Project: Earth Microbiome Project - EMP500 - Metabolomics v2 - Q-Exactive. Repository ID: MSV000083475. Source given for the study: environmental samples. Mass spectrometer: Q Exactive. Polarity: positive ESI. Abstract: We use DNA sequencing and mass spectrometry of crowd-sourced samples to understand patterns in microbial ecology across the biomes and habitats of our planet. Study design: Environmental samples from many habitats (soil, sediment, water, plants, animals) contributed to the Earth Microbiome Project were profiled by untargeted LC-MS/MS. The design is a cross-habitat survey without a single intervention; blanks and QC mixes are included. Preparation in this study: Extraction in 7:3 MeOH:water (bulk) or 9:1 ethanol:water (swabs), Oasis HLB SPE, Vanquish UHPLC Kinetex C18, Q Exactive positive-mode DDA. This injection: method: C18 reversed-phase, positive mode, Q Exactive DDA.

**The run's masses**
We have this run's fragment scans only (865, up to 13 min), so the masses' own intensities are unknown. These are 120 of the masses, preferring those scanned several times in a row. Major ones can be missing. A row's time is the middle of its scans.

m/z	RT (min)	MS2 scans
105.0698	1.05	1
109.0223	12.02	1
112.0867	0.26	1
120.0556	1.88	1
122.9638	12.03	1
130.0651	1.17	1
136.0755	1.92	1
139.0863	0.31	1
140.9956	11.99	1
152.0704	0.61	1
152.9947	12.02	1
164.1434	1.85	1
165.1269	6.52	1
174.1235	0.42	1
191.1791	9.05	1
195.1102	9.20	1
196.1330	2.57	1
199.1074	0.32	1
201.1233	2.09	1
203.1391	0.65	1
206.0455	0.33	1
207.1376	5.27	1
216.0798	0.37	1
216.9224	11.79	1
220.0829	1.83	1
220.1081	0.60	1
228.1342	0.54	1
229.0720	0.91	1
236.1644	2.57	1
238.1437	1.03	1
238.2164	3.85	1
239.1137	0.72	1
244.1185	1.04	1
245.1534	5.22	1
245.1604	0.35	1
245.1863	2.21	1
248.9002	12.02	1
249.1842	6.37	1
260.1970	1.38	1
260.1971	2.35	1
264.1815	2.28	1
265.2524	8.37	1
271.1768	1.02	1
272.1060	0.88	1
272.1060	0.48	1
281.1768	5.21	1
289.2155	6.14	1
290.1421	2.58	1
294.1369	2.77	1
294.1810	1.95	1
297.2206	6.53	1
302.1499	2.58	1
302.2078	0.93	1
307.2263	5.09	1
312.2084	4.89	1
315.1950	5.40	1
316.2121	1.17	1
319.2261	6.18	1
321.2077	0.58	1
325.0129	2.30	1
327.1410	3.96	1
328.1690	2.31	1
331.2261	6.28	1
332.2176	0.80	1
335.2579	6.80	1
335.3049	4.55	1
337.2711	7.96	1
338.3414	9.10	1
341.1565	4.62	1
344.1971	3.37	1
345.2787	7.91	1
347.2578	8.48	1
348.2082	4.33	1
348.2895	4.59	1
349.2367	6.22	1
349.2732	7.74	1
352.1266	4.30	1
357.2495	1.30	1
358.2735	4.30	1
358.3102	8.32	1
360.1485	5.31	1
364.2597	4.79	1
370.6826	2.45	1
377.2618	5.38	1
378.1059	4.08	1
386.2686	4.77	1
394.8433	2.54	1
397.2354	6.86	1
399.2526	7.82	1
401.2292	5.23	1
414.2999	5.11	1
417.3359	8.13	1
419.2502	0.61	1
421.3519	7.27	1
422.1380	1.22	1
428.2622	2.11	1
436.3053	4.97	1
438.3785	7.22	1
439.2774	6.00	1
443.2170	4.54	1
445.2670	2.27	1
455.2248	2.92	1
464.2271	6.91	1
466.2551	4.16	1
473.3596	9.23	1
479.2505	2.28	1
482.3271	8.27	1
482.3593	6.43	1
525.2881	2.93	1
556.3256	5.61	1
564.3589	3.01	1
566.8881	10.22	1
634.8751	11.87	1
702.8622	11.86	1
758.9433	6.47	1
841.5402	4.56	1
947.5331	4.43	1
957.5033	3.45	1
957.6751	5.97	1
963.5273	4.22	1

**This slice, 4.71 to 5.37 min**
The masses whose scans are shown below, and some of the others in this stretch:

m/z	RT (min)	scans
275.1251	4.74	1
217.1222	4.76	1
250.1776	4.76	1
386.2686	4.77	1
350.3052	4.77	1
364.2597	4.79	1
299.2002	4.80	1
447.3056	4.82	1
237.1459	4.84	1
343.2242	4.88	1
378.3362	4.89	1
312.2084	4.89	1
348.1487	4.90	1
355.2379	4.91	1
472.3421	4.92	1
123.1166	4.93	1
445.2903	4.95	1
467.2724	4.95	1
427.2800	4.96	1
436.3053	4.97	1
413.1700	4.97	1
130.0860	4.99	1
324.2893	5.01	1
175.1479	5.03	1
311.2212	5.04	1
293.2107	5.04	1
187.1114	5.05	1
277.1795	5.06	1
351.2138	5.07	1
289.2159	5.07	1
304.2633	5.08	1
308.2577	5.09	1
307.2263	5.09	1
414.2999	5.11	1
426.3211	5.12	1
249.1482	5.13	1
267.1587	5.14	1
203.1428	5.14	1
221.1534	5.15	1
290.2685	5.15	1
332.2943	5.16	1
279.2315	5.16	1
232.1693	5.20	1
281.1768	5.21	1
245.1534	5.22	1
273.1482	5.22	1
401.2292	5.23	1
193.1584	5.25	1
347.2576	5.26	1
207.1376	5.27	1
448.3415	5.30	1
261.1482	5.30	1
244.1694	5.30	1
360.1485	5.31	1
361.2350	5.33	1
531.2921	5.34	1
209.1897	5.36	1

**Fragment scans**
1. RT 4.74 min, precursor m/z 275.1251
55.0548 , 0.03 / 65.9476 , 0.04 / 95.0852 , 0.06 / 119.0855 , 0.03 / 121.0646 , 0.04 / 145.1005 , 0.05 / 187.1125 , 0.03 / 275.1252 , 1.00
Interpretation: Ion formula probably C14H20NaO4+. (p = 0.71).
Assigned peaks: 275.1252 precursor; 187.1125 C13H15O+; 145.1005 C11H13+ (loss of C3H7NaO4); 121.0646 C8H9O+ (loss of C6H11NaO3); 119.0855 C9H11+ (loss of C5H9NaO4); 95.0852 C7H11+ (loss of C7H9NaO4); 55.0548 C4H7+

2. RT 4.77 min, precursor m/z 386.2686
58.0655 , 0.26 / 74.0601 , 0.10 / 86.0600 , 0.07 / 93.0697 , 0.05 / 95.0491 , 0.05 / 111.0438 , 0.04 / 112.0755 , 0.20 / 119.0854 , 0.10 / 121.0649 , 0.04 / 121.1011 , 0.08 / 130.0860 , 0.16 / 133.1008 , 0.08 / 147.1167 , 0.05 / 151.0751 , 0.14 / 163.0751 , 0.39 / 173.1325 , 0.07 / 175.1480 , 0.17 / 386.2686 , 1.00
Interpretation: Ion C24H36NO3+, likely [M+H]+ of C24H35NO3; structure open. (p = 0.80).
Assigned peaks: 386.2686 precursor; 175.1480 C13H19+; 173.1325 C13H17+; 163.0751 C10H11O2+; 151.0751 C9H11O2+; 147.1167 C11H15+; 133.1008 C10H13+; 130.0860 C6H12NO2+; 121.1011 C9H13+; 121.0649 C8H9O+; 119.0854 C9H11+; 112.0755 C6H10NO+; 111.0438 C6H7O2+; 95.0491 C6H7O+; 93.0697 C7H9+; 86.0600 C4H8NO+; 74.0601 C3H8NO+; 58.0655 C3H8N+

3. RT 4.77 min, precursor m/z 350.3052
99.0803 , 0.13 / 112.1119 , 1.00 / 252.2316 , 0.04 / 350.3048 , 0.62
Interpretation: Ion formula C22H40NO2+; adduct and structure open. (p = 1.00).
Assigned peaks: 350.3048 precursor; 252.2316 C16H30NO+ (loss of C6H10O); 112.1119 C7H14N+; 99.0803 C6H11O+

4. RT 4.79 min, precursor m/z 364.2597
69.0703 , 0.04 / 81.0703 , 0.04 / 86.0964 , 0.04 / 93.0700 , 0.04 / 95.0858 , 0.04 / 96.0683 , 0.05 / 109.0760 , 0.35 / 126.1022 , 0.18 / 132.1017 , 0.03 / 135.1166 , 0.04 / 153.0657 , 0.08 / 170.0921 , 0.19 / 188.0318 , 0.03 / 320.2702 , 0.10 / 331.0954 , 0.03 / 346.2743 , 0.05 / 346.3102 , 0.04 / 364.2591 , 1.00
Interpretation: Precursor loses CO2 to 320.2702. Formula candidates: C20H34N3O3+ 0.60. The first would be C20H33N3O3 as [M+H]+. Assuming C20H34N3O3+: assigned product ions: 320.2702 C19H34N3O+, 170.0921 C7H12N3O2+, 153.0657 C7H9N2O2+, 135.1166 C10H15+, 132.1017 C6H14NO2+, 126.1022 C6H12N3+, 109.0760 C6H9N2+, 95.0858 C7H11+, 93.0700 C7H9+, 86.0964 C5H12N+, 81.0703 C6H9+, 69.0703 C5H9+. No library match.

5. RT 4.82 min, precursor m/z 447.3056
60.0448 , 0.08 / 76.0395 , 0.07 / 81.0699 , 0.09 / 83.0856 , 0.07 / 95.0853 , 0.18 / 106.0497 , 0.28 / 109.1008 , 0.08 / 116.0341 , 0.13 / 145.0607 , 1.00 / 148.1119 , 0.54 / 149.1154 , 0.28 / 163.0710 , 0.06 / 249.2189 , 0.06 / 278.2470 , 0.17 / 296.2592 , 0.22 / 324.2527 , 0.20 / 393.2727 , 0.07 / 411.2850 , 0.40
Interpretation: Precursor loses 2 H2O to 411.2850. Formula candidates: C22H43N2O7+ 0.54. Assuming C22H43N2O7+: fragments: 411.2850 C22H39N2O5+, 393.2727 C22H37N2O4+, 324.2527 C19H34NO3+, 296.2592 C18H34NO2+, 278.2470 C18H32NO+, 163.0710 C5H11N2O4+, 148.1119 C10H14N+, 145.0607 C5H9N2O3+, 116.0341 C4H6NO3+, 109.1008 C8H13+, 106.0497 C3H8NO3+, 95.0853 C7H11+, 83.0856 C6H11+, 81.0699 C6H9+, 76.0395 C2H6NO2+, 60.0448 C2H6NO+. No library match.

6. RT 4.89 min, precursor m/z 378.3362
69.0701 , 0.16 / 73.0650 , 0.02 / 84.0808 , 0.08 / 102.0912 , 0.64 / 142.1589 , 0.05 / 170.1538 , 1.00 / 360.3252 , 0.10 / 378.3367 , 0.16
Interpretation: Ion formula C24H44NO2+; adduct and structure open. (p = 0.98).
Assigned peaks: 378.3367 precursor; 360.3252 C24H42NO+ (loss of H2O); 170.1538 C10H20NO+; 142.1589 C9H20N+; 102.0912 C5H12NO+; 84.0808 C5H10N+; 69.0701 C5H9+

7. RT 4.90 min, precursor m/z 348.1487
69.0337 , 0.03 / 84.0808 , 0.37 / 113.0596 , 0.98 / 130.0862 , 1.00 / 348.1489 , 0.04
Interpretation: Small ions: 130.0862 C6H12NO2+, 113.0596 C6H9O2+, 84.0808 C5H10N+. Often a marker: 84.0808 (lysine or pipecolate immonium); isomers are possible. Formula candidates: C11H26NO11+ 0.27. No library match.

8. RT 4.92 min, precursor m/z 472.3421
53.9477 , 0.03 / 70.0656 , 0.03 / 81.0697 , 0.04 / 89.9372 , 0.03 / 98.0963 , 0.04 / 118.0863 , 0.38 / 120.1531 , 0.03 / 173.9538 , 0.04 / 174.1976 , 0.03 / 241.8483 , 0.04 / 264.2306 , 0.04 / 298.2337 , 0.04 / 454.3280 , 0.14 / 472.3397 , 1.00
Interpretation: Ion formula probably C29H46NO4+. (p = 0.62).
Assigned peaks: 472.3397 precursor; 118.0863 C5H12NO2+; 98.0963 C6H12N+; 81.0697 C6H9+; 70.0656 C4H8N+

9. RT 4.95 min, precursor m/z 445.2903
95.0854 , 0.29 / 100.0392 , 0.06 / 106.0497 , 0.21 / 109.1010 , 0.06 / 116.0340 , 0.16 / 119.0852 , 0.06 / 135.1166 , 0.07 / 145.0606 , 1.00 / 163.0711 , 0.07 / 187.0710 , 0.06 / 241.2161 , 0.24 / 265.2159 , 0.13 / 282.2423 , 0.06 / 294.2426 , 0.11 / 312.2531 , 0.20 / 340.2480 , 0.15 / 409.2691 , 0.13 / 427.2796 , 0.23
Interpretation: Ion C22H41N2O7+, likely [M+H]+ of C22H40N2O7; structure open. (p = 0.98). Class: Carboxylic acids and derivatives.
Assigned peaks: 427.2796 C22H39N2O6+ (loss of H2O); 409.2691 C22H37N2O5+ (loss of 2 H2O); 340.2480 C19H34NO4+ (loss of C3H7NO3); 312.2531 C18H34NO3+ (loss of C4H7NO4); 294.2426 C18H32NO2+ (loss of C4H9NO5); 282.2423 C17H32NO2+ (loss of C5H9NO5); 265.2159 C17H29O2+ (loss of C5H12N2O5); 241.2161 C15H29O2+; 187.0710 C7H11N2O4+; 163.0711 C5H11N2O4+; 145.0606 C5H9N2O3+; 135.1166 C10H15+; 119.0852 C9H11+; 116.0340 C4H6NO3+; 109.1010 C8H13+; 106.0497 C3H8NO3+; 100.0392 C4H6NO2+; 95.0854 C7H11+

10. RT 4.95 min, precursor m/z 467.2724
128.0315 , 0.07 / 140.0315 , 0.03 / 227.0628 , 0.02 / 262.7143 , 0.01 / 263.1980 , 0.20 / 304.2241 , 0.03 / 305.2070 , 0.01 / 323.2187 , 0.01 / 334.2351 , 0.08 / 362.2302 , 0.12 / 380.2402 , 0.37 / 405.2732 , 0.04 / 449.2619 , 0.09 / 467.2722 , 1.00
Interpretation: Elutes with scan 9, and the two masses fit one molecule, C22H40N2O7, as [M+H]+ there and [M+Na]+ here. That would make the ion C22H40N2NaO7+.
Assigned peaks: 467.2722 precursor; 449.2619 C22H38N2NaO6+ (loss of H2O); 405.2732 C21H38N2NaO4+ (loss of CH2O3); 380.2402 C19H35NNaO5+ (loss of C3H5NO2); 362.2302 C19H33NNaO4+ (loss of C3H7NO3); 334.2351 C18H33NNaO3+ (loss of C4H7NO4); 304.2241 C17H31NNaO2+ (loss of C5H9NO5); 263.1980 C15H28NaO2+; 227.0628 C7H12N2NaO5+; 140.0315 C4H7NNaO3+; 128.0315 C3H7NNaO3+

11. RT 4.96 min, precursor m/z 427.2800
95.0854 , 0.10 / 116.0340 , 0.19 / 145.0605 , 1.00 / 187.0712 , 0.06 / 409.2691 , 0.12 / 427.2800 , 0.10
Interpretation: Comes out with scan 9, and together they fit one molecule, C22H40N2O7, as [M+H]+ there and [M+H-H2O]+ here. So this ion is probably C22H39N2O6+.
Assigned peaks: 427.2800 precursor; 409.2691 C22H37N2O5+ (loss of H2O); 187.0712 C7H11N2O4+; 145.0605 C5H9N2O3+; 116.0340 C4H6NO3+; 95.0854 C7H11+

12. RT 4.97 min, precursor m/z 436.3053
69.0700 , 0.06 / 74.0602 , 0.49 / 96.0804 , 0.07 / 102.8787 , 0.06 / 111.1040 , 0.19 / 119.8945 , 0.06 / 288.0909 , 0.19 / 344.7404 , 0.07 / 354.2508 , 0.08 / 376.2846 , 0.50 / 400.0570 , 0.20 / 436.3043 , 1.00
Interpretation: Precursor loses C2H4O2 to 376.2846. Small ions: 96.0804 C6H10N+, 74.0602 C3H8NO+, 69.0700 C5H9+. Formula: undetermined. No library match.

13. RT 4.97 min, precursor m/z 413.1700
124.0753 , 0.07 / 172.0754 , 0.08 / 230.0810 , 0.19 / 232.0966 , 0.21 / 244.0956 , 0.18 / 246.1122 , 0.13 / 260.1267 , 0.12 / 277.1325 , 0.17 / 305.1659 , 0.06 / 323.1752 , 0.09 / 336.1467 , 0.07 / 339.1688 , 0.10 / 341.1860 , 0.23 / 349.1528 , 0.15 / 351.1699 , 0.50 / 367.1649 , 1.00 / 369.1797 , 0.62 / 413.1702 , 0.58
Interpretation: Ion formula C22H25N2O6+; adduct and structure open. (p = 0.99).
Assigned peaks: 413.1702 precursor; 369.1797 C21H25N2O4+ (loss of CO2); 367.1649 C21H23N2O4+ (loss of CH2O2); 351.1699 C21H23N2O3+ (loss of CH2O3); 349.1528 C21H21N2O3+ (loss of CH2O2 + H2O); 341.1860 C20H25N2O3+ (loss of C2O3); 339.1688 C20H23N2O3+ (loss of C2H2O3); 323.1752 C20H23N2O2+ (loss of C2H2O4); 305.1659 C20H21N2O+ (loss of C2H4O5); 277.1325 C18H17N2O+ (loss of C4H8O5); 260.1267 C15H18NO3+ (loss of C7H7NO3); 246.1122 C14H16NO3+ (loss of C8H9NO3); 244.0956 C14H14NO3+ (loss of C8H11NO3); 232.0966 C13H14NO3+ (loss of C9H11NO3); 230.0810 C13H12NO3+ (loss of C9H13NO3); 172.0754 C11H10NO+; 124.0753 C7H10NO+

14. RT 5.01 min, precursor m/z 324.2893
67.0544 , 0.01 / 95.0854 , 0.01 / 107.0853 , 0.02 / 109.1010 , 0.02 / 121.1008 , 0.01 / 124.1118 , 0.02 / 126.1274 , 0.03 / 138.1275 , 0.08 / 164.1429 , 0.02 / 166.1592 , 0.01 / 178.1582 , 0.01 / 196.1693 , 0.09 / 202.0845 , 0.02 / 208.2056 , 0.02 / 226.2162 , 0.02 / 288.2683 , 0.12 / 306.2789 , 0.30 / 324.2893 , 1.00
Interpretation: Ion C20H38NO2+, likely [M+H]+ of C20H37NO2; structure open. (p = 0.82).
Assigned peaks: 324.2893 precursor; 306.2789 C20H36NO+ (loss of H2O); 288.2683 C20H34N+ (loss of 2 H2O); 226.2162 C14H28NO+ (loss of C6H10O); 208.2056 C14H26N+ (loss of C6H12O2); 196.1693 C12H22NO+ (loss of C8H16O); 166.1592 C11H20N+ (loss of C9H18O2); 164.1429 C11H18N+ (loss of C9H20O2); 138.1275 C9H16N+ (loss of C11H22O2); 126.1274 C8H16N+ (loss of C12H22O2); 124.1118 C8H14N+; 121.1008 C9H13+; 109.1010 C8H13+; 107.0853 C8H11+; 95.0854 C7H11+; 67.0544 C5H7+

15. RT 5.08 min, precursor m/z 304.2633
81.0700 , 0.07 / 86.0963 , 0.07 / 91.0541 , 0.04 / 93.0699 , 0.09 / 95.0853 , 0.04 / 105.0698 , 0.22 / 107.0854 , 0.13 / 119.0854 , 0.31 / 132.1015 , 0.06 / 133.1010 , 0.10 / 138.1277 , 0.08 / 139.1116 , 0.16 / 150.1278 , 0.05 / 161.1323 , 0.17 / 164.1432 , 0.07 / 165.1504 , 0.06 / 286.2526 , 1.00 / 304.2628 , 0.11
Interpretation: Ion C20H34NO+, likely [M+H]+ of C20H33NO; structure open. (p = 0.73).
Assigned peaks: 304.2628 precursor; 286.2526 C20H32N+ (loss of H2O); 164.1432 C11H18N+ (loss of C9H16O); 161.1323 C12H17+ (loss of C8H17NO); 150.1278 C10H16N+ (loss of C10H18O); 139.1116 C9H15O+ (loss of C11H19N); 138.1277 C9H16N+ (loss of C11H18O); 133.1010 C10H13+ (loss of C10H21NO); 119.0854 C9H11+ (loss of C11H23NO); 107.0854 C8H11+ (loss of C12H23NO); 105.0698 C8H9+ (loss of C12H25NO); 95.0853 C7H11+; 93.0699 C7H9+; 91.0541 C7H7+; 86.0963 C5H12N+; 81.0700 C6H9+

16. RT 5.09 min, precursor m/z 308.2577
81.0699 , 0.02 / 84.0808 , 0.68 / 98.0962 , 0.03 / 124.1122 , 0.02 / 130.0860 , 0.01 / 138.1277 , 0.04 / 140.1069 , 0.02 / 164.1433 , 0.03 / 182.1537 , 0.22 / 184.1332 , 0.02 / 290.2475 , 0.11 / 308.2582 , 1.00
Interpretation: Ion formula C19H34NO2+; adduct and structure open. (p = 1.00).
Assigned peaks: 308.2582 precursor; 290.2475 C19H32NO+ (loss of H2O); 182.1537 C11H20NO+ (loss of C8H14O); 164.1433 C11H18N+ (loss of C8H16O2); 138.1277 C9H16N+ (loss of C10H18O2); 84.0808 C5H10N+

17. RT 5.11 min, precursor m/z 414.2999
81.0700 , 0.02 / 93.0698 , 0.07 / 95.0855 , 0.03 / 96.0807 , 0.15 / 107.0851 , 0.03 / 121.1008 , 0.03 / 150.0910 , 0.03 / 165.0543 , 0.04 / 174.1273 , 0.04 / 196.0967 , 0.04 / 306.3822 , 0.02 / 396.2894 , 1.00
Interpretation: Ion formula C26H40NO3+; adduct and structure open. (p = 1.00).
Assigned peaks: 396.2894 C26H38NO2+ (loss of H2O); 196.0967 C10H14NO3+; 96.0807 C6H10N+; 93.0698 C7H9+

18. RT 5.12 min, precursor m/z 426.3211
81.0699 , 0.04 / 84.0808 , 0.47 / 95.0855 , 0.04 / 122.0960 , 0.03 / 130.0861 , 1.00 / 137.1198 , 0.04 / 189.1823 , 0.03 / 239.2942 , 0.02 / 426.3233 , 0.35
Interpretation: Ion formula probably C24H44NO5+. (p = 0.78). Class: Carboxylic acids and derivatives.
Assigned peaks: 426.3233 precursor; 130.0861 C6H12NO2+; 84.0808 C5H10N+

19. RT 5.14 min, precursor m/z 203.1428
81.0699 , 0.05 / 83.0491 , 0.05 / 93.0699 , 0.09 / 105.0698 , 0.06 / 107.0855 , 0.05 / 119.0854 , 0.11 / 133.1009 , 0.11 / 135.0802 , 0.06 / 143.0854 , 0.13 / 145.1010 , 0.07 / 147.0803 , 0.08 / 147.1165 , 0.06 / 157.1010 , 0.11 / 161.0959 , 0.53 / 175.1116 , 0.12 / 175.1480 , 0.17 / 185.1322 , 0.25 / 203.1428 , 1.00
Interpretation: Ion formula C14H19O+; adduct and structure open. (p = 1.00).
Assigned peaks: 203.1428 precursor; 185.1322 C14H17+ (loss of H2O); 175.1480 C13H19+ (loss of CO); 175.1116 C12H15O+ (loss of C2H4); 161.0959 C11H13O+ (loss of C3H6); 157.1010 C12H13+ (loss of C2H6O); 147.1165 C11H15+ (loss of C3H4O); 147.0803 C10H11O+ (loss of C4H8); 145.1010 C11H13+ (loss of C3H6O); 143.0854 C11H11+ (loss of C3H8O); 135.0802 C9H11O+ (loss of C5H8); 133.1009 C10H13+ (loss of C4H6O); 119.0854 C9H11+ (loss of C5H8O); 107.0855 C8H11+ (loss of C6H8O); 105.0698 C8H9+ (loss of C6H10O); 93.0699 C7H9+ (loss of C7H10O); 83.0491 C5H7O+ (loss of C9H12); 81.0699 C6H9+ (loss of C8H10O)

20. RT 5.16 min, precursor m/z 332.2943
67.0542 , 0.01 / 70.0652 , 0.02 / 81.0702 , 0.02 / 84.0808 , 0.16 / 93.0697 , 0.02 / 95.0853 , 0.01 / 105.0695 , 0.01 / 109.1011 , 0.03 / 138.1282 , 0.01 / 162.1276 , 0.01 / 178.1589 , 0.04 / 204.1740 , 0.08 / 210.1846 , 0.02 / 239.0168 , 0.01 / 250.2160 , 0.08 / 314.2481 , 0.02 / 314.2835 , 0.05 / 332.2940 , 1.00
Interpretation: Ion formula C22H38NO+; adduct and structure open. (p = 0.94).
Assigned peaks: 332.2940 precursor; 314.2835 C22H36N+ (loss of H2O); 250.2160 C16H28NO+ (loss of C6H10); 210.1846 C13H24NO+ (loss of C9H14); 204.1740 C14H22N+ (loss of C8H16O); 178.1589 C12H20N+ (loss of C10H18O); 162.1276 C11H16N+ (loss of C11H22O); 138.1282 C9H16N+ (loss of C13H22O); 109.1011 C8H13+; 105.0695 C8H9+; 95.0853 C7H11+; 93.0697 C7H9+; 84.0808 C5H10N+; 81.0702 C6H9+; 70.0652 C4H8N+; 67.0542 C5H7+
Ranked candidates for C22H39NO2 [M+H-H2O]+: 14% CCCCCC(O)C=CC1C(O)CC2C=C(CCCCCNC)CC21; 86% none of these

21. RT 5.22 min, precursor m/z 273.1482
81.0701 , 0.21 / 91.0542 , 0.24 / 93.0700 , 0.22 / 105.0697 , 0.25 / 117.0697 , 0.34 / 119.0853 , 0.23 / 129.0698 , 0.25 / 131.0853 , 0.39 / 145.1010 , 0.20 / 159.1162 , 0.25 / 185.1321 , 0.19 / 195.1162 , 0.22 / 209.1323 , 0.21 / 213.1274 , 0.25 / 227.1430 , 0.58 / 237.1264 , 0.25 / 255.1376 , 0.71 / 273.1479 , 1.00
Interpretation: Ion formula C17H21O3+; adduct and structure open. (p = 1.00).
Assigned peaks: 273.1479 precursor; 255.1376 C17H19O2+ (loss of H2O); 237.1264 C17H17O+ (loss of 2 H2O); 227.1430 C16H19O+ (loss of CH2O2); 213.1274 C15H17O+ (loss of C2H4O2); 209.1323 C16H17+ (loss of CH2O2 + H2O); 195.1162 C15H15+ (loss of C2H6O3); 185.1321 C14H17+ (loss of C3H4O3); 159.1162 C12H15+ (loss of C5H6O3); 145.1010 C11H13+ (loss of C6H8O3); 131.0853 C10H11+ (loss of C7H10O3); 129.0698 C10H9+ (loss of C7H12O3); 119.0853 C9H11+ (loss of C8H10O3); 117.0697 C9H9+ (loss of C8H12O3); 105.0697 C8H9+ (loss of C9H12O3); 93.0700 C7H9+ (loss of C10H12O3); 91.0542 C7H7+ (loss of C10H14O3); 81.0701 C6H9+ (loss of C11H12O3)

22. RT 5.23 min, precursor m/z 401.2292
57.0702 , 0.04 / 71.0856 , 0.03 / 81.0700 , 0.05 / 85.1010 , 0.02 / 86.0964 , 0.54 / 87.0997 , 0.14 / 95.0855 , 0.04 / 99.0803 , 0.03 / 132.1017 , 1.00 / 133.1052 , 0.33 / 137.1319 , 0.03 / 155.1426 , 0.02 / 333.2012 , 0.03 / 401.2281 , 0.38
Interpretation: Small ions: 132.1017 C6H14NO2+, 86.0964 C5H12N+. Often a marker: 86.0964 (leucine or isoleucine immonium); isomers are possible. Formula: undetermined. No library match.

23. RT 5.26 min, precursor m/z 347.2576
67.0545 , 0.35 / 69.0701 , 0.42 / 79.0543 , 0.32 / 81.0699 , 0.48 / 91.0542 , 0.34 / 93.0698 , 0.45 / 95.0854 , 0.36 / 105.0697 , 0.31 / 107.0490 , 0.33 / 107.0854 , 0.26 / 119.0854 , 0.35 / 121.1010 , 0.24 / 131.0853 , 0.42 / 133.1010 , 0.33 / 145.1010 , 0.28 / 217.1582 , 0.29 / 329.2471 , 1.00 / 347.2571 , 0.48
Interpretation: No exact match. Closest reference: FA 18:2;O3 ([M+H-2H2O]+ 293.2111), shifted by +54.0470 (+C4H6). Ion formula C22H35O3+. Treat the relationship as a lead only.
Assigned peaks: 347.2571 precursor; 329.2471 C22H33O2+ (loss of H2O); 217.1582 C15H21O+ (loss of C7H14O2); 145.1010 C11H13+; 133.1010 C10H13+; 131.0853 C10H11+; 121.1010 C9H13+; 119.0854 C9H11+; 107.0854 C8H11+; 107.0490 C7H7O+; 105.0697 C8H9+; 95.0854 C7H11+; 93.0698 C7H9+; 91.0542 C7H7+; 81.0699 C6H9+; 79.0543 C6H7+; 69.0701 C5H9+; 67.0545 C5H7+

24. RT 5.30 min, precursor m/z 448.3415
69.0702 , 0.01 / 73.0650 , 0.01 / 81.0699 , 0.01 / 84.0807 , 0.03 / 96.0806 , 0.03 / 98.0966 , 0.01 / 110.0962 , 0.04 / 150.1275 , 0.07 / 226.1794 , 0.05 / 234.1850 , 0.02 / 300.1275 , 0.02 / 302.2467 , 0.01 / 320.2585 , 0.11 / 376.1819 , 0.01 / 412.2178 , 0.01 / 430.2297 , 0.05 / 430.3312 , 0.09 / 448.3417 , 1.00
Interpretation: Ion formula C27H46NO4+; adduct and structure open. (p = 0.95).
Assigned peaks: 448.3417 precursor; 430.3312 C27H44NO3+ (loss of H2O); 320.2585 C20H34NO2+ (loss of C7H12O2); 302.2467 C20H32NO+ (loss of C7H14O3); 234.1850 C15H24NO+; 226.1794 C13H24NO2+; 150.1275 C10H16N+; 110.0962 C7H12N+; 98.0966 C6H12N+; 96.0806 C6H10N+; 84.0807 C5H10N+; 81.0699 C6H9+; 73.0650 C4H9O+; 69.0702 C5H9+

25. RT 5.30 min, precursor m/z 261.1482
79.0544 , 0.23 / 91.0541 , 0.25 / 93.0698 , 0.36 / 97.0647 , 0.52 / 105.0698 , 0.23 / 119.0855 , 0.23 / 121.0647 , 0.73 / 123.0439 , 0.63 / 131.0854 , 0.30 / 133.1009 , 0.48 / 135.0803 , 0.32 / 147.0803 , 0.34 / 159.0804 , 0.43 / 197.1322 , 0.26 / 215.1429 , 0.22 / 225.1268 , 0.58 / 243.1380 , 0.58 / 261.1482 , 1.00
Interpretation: Ion formula C16H21O3+; adduct and structure open. (p = 1.00).
Assigned peaks: 261.1482 precursor; 243.1380 C16H19O2+ (loss of H2O); 225.1268 C16H17O+ (loss of 2 H2O); 215.1429 C15H19O+ (loss of CH2O2); 197.1322 C15H17+ (loss of CH2O2 + H2O); 159.0804 C11H11O+ (loss of C5H10O2); 147.0803 C10H11O+ (loss of C6H10O2); 135.0803 C9H11O+ (loss of C7H10O2); 133.1009 C10H13+ (loss of C6H8O3); 131.0854 C10H11+ (loss of C6H10O3); 123.0439 C7H7O2+ (loss of C9H14O); 121.0647 C8H9O+ (loss of C8H12O2); 119.0855 C9H11+ (loss of C7H10O3); 105.0698 C8H9+ (loss of C8H12O3); 97.0647 C6H9O+ (loss of C10H12O2); 93.0698 C7H9+ (loss of C9H12O3); 91.0541 C7H7+ (loss of C9H14O3); 79.0544 C6H7+ (loss of C10H14O3)

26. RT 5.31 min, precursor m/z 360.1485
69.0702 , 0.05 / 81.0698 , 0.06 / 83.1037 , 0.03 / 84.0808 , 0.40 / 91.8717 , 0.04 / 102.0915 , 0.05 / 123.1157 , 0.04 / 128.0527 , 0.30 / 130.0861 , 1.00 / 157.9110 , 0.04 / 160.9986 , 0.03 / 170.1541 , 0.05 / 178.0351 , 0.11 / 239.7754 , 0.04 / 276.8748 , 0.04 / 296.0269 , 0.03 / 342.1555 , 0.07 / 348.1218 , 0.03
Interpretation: Small ions: 170.1541 C10H20NO+, 130.0861 C6H12NO2+, 102.0915 C5H12NO+, 84.0808 C5H10N+, 81.0698 C6H9+, 69.0702 C5H9+. Often a marker: 84.0808 (lysine or pipecolate immonium); isomers are possible. Formula: undetermined. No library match.

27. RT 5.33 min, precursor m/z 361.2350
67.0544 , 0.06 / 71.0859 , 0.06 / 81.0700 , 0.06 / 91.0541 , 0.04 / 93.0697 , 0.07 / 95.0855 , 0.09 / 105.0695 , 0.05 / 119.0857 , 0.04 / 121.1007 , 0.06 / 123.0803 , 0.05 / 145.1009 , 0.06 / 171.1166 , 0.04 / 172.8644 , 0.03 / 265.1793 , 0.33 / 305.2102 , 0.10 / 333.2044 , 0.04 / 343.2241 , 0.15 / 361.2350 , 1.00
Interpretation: Ion formula probably C20H34NaO4+. (p = 0.74).
Assigned peaks: 361.2350 precursor; 343.2241 C20H32NaO3+ (loss of H2O); 333.2044 C18H30NaO4+ (loss of C2H4); 305.2102 C19H29O3+; 265.1793 C16H25O3+ (loss of C4H9NaO); 171.1166 C13H15+; 145.1009 C11H13+; 123.0803 C8H11O+; 121.1007 C9H13+; 119.0857 C9H11+; 105.0695 C8H9+; 95.0855 C7H11+; 93.0697 C7H9+; 91.0541 C7H7+; 81.0700 C6H9+; 71.0859 C5H11+; 67.0544 C5H7+

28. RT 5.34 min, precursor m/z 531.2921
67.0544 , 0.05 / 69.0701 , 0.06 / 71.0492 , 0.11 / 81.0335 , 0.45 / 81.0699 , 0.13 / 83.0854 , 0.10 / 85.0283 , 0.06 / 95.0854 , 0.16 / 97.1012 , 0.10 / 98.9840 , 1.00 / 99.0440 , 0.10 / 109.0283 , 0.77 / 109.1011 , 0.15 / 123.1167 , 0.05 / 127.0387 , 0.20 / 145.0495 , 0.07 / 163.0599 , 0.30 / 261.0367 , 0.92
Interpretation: Small ions: 145.0495 C6H9O4+, 127.0387 C6H7O3+, 109.1011 C8H13+, 109.0283 C6H5O2+, 99.0440 C5H7O2+, 97.1012 C7H13+, 95.0854 C7H11+, 85.0283 C4H5O2+, 83.0854 C6H11+, 81.0699 C6H9+, 81.0335 C5H5O+, 71.0492 C4H7O+, 69.0701 C5H9+, 67.0544 C5H7+. Formula candidates: C28H44NaO8+ 0.30. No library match.

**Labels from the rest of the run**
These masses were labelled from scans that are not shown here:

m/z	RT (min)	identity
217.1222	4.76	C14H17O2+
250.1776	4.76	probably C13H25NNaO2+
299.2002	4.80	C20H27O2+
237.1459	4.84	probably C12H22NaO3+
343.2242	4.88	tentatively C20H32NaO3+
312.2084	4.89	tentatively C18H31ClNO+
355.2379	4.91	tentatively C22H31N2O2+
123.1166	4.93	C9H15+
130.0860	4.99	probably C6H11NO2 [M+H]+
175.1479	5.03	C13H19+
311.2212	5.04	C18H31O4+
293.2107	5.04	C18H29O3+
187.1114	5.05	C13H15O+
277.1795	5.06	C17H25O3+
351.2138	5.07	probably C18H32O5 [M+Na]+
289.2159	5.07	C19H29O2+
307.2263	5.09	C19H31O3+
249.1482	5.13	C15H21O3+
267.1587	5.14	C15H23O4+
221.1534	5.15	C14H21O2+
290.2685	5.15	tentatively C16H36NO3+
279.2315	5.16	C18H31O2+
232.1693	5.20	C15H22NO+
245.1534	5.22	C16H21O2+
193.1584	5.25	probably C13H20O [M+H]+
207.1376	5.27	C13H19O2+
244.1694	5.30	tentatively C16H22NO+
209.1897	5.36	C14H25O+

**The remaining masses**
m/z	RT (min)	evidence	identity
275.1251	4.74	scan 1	tentatively C14H20NaO4+
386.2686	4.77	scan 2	probably C24H35NO3 [M+H]+
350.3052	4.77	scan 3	C22H40NO2+
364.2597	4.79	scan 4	not assigned
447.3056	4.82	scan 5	not assigned
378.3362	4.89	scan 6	C24H44NO2+
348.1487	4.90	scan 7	not assigned
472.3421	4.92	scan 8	tentatively C29H46NO4+
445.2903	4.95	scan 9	probably C22H40N2O7 [M+H]+
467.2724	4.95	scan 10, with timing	probably [M+Na]+ of the molecule that gives 445.2903 (C22H40N2O7)
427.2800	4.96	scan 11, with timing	probably [M+H-H2O]+ of the molecule that gives 445.2903 (C22H40N2O7)
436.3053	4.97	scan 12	not assigned
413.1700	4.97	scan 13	C22H25N2O6+
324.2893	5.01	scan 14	probably C20H37NO2 [M+H]+
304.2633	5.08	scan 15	probably C20H33NO [M+H]+
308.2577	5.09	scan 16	C19H34NO2+
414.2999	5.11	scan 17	C26H40NO3+
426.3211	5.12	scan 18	tentatively C24H44NO5+
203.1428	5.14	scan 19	C14H19O+
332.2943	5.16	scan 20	C22H38NO+
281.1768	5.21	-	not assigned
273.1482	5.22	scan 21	C17H21O3+
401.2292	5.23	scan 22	not assigned
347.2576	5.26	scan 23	C22H35O3+
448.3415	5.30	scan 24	C27H46NO4+
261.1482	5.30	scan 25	C16H21O3+
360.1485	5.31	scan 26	not assigned
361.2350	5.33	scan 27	tentatively C20H34NaO4+
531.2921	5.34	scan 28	not assigned

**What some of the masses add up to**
- At 4.95 min, 3 masses probably come from one molecule, C22H40N2O7: 445.2903 [M+H]+, 467.2724 [M+Na]+ and 427.2800 [M+H-H2O]+.